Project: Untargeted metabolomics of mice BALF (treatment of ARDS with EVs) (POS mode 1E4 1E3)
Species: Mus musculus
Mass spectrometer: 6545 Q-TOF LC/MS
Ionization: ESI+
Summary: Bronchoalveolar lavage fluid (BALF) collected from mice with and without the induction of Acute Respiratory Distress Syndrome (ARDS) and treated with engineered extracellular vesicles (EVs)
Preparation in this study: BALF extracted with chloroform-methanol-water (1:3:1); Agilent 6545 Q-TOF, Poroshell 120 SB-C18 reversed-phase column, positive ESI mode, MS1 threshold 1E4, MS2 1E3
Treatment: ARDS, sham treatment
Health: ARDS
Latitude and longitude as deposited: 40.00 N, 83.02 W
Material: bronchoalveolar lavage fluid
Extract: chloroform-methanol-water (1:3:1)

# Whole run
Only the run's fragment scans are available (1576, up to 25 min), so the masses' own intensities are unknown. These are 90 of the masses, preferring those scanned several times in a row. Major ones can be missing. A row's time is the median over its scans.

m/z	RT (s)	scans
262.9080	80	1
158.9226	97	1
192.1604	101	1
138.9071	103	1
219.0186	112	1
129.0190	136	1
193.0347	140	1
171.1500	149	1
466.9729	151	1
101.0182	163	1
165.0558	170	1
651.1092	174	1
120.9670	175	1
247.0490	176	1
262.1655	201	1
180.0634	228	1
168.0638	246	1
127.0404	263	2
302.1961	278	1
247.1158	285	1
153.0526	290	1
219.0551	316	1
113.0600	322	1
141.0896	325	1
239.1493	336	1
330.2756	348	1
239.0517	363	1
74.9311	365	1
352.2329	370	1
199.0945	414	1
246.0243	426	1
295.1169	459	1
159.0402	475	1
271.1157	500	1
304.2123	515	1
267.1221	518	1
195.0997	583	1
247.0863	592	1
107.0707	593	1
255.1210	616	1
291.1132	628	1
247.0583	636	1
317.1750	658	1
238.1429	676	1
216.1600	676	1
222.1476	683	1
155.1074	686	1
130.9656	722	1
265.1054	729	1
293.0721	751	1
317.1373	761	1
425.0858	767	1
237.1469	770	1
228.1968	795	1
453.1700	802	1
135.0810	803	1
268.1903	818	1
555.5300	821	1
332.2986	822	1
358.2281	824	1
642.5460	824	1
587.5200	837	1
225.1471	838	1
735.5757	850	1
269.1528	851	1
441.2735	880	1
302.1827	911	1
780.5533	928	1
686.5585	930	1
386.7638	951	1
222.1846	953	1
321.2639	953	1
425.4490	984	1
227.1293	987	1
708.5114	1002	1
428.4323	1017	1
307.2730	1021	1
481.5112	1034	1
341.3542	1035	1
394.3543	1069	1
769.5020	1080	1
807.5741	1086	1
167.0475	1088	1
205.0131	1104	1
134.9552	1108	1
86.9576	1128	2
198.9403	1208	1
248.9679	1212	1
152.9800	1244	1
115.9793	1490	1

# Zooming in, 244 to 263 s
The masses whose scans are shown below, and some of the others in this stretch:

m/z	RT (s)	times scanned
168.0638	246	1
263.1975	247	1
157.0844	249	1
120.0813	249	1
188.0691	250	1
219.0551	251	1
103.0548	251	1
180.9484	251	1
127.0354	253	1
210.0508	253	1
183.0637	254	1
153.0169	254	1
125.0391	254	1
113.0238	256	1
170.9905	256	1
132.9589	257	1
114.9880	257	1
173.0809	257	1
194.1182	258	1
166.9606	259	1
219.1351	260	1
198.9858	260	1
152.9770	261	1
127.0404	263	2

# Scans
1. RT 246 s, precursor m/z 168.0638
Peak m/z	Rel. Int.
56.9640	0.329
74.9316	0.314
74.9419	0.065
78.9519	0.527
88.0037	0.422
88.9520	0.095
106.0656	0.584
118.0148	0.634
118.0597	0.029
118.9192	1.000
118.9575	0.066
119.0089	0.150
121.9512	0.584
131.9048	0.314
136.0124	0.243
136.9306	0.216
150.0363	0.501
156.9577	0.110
The ion is C6H11NNaO3+. This ion alone may not settle the call. Some main peaks are unassigned, so the spectrum may be mixed.

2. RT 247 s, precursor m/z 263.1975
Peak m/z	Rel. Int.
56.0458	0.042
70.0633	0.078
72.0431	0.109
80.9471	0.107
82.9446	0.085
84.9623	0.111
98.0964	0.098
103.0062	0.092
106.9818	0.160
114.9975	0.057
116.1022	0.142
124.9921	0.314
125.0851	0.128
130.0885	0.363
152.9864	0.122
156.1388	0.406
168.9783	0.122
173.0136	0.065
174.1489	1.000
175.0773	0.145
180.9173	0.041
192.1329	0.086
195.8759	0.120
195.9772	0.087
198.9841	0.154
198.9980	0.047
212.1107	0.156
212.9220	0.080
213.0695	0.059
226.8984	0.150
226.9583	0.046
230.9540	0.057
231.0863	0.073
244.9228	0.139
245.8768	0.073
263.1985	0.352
Peaks explained: 174.1489 C9H20NO2+, 156.1388 C9H18NO+. Ion formula probably C12H27N2O4+. Some main peaks are unassigned, so the spectrum may be mixed.

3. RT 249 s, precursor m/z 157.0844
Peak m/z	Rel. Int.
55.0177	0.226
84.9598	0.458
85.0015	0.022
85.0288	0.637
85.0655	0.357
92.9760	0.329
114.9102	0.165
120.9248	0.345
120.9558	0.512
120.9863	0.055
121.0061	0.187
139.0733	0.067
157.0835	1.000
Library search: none. No formula scored well. Mass differences fit H2O to 139.0733.

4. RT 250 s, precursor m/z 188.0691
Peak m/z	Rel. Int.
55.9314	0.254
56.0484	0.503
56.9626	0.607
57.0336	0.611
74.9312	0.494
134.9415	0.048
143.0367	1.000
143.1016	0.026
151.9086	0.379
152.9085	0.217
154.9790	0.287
The ion is C9H11NNaO2+. This ion alone may not settle the call. Some main peaks are unassigned, so the spectrum may be mixed.

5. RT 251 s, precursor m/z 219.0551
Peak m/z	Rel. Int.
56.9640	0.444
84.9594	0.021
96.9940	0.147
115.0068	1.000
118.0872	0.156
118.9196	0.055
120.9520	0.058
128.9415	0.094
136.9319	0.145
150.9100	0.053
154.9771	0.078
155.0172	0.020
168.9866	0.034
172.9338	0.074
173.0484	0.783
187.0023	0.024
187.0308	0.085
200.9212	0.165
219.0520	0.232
Reads as calcium adduct ion (CaC7H15O5+). (p = 0.86)

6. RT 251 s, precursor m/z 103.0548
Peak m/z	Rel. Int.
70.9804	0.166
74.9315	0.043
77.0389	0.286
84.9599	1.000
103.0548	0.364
The ion is C8H7+. May be an in-source fragment. Some main peaks are unassigned, so the spectrum may be mixed.

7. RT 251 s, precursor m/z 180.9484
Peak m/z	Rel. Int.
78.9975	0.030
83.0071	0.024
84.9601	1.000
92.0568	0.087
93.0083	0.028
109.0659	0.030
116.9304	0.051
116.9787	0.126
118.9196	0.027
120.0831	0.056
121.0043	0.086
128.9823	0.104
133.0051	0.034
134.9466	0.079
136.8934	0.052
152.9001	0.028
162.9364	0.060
Reads as inorganic or metal-containing ion. (p = 0.80)

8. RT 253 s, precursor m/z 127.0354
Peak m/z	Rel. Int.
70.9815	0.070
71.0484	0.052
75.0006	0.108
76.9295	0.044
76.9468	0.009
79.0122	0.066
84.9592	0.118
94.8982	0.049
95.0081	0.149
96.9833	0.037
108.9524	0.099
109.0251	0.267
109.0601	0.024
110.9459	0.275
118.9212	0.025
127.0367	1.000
Reads as magnesium adduct ion (MgC3H7N2O2+). This scan alone may not settle the call. (p = 0.69)

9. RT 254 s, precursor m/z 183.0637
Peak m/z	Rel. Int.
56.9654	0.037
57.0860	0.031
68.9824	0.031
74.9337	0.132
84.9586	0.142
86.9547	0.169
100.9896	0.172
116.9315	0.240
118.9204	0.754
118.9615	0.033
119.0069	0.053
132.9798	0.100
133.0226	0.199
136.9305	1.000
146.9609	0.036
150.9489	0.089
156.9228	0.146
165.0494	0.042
Reads as inorganic or metal-containing ion. (p = 0.80)

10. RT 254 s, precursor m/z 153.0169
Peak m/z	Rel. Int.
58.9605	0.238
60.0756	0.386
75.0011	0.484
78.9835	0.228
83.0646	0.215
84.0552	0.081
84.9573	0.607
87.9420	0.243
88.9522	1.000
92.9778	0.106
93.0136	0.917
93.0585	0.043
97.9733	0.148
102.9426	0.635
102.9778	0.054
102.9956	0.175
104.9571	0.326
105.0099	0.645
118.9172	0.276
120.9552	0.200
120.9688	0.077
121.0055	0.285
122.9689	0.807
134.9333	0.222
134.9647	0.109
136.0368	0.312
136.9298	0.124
Reads as inorganic or metal-containing ion. (p = 0.65)

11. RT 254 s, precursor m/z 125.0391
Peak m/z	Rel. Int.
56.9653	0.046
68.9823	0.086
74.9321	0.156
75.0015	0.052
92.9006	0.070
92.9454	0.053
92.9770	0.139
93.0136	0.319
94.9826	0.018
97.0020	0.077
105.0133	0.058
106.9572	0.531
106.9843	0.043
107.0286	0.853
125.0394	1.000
Reads as aluminium adduct ion (AlC2H10O4+). (p = 0.79)

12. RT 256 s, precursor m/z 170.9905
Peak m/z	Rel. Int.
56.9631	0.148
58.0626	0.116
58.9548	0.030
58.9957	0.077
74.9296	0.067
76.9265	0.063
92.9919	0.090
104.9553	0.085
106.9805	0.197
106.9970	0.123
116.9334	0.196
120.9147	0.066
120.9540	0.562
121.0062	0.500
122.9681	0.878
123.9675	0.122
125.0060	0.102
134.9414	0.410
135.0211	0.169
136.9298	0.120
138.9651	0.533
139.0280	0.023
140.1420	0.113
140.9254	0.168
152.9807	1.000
Reads as inorganic or metal-containing ion. (p = 0.80)

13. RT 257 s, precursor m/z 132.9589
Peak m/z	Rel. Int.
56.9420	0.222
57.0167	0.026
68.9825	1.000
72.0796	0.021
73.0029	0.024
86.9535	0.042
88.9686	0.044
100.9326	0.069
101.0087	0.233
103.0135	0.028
Reads as inorganic or metal-containing ion. (p = 0.80)

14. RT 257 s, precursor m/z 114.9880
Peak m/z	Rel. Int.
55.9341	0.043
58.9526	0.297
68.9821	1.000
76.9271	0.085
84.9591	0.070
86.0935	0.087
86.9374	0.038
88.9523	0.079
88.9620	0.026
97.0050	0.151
Reads as inorganic or metal-containing ion. (p = 0.80)

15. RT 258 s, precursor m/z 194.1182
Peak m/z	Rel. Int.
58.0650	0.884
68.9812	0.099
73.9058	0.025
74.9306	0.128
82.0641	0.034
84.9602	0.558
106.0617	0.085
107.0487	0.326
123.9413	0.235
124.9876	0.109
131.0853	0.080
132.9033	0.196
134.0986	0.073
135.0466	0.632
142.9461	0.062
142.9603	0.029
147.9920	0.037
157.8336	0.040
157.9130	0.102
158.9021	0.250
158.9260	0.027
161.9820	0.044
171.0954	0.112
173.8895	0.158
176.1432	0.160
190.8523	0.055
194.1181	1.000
Fragments: 131.0853 C10H11+, 107.0487 C7H7O+, 58.0650 C3H8N+. Likely formula C11H15NO2 ([M+H]+, ion C11H16NO2+). Some main peaks are unassigned, so the spectrum may be mixed.

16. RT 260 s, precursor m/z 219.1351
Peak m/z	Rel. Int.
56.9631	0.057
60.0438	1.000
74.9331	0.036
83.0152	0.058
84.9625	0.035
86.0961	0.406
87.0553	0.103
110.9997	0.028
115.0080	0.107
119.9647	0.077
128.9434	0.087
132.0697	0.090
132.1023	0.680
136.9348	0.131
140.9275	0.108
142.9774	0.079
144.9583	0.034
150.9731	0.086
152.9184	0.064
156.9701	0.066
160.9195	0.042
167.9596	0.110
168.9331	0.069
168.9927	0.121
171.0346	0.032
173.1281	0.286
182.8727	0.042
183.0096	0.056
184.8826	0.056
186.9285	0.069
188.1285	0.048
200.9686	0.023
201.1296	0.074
Fragments: 173.1281 C8H17N2O2+, 132.1023 C6H14NO2+, 87.0553 C3H7N2O+, 86.0961 C5H12N+, 60.0438 C2H6NO+. [M+H]+ of C9H18N2O4; probably Serylleucine, CC(C)CC(NC(=O)C(N)CO)C(=O)O or a near isomer. (p = 0.75). Likely class: Carboxylic acids and derivatives.
Possible structures for C9H18N2O4 [M+H]+ (probability): Serylleucine, CC(C)CC(NC(=O)C(N)CO)C(=O)O (0.43); none of these (0.57)

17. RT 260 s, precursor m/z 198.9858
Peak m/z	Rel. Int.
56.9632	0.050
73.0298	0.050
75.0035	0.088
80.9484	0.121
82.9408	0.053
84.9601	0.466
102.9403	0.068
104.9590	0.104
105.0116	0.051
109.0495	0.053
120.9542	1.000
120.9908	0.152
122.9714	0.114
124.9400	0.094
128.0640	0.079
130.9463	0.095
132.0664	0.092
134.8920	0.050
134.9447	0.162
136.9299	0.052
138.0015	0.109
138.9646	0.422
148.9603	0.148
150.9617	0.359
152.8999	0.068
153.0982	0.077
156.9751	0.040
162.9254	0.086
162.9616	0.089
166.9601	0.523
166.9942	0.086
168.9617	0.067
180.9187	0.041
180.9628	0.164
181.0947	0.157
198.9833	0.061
Reads as inorganic or metal-containing ion. (p = 0.65)

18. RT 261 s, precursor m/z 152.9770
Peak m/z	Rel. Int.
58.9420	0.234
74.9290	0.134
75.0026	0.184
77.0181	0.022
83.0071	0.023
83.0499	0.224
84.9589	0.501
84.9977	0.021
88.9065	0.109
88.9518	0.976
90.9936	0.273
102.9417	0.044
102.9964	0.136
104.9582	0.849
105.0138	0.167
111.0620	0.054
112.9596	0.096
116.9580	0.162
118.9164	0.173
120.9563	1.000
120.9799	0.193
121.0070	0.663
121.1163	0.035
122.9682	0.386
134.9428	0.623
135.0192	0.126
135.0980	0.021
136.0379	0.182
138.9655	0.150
Reads as inorganic or metal-containing ion. (p = 0.65)

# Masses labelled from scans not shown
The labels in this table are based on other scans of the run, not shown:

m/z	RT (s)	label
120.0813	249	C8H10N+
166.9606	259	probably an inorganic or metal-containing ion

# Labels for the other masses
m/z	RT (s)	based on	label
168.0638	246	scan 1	probably C6H11NNaO3+ (the spectrum may be mixed)
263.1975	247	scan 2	tentatively C12H27N2O4+ (the spectrum may be mixed)
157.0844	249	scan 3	no label
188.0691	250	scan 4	probably C9H11NNaO2+ (the spectrum may be mixed)
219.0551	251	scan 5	probably a calcium adduct ion
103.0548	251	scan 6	probably C8H7+ (the spectrum may be mixed)
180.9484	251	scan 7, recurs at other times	probably an inorganic or metal-containing ion (perhaps background, or a peak's tail)
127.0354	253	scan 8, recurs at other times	probably a magnesium adduct ion (perhaps background, or a peak's tail)
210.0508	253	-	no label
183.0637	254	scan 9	probably an inorganic or metal-containing ion
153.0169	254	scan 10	probably an inorganic or metal-containing ion
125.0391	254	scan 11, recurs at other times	probably an aluminium adduct ion (perhaps background, or a peak's tail)
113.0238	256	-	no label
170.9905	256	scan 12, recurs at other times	probably an inorganic or metal-containing ion (perhaps background, or a peak's tail)
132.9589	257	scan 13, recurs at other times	probably an inorganic or metal-containing ion (perhaps background, or a peak's tail)
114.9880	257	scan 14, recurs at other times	probably an inorganic or metal-containing ion (perhaps background, or a peak's tail)
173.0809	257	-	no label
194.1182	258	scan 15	probably C11H15NO2 [M+H]+ (the spectrum may be mixed)
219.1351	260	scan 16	likely Serylleucine or an isomer, C9H18N2O4 [M+H]+
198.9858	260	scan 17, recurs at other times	probably an inorganic or metal-containing ion (perhaps background, or a peak's tail)
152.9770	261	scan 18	probably an inorganic or metal-containing ion
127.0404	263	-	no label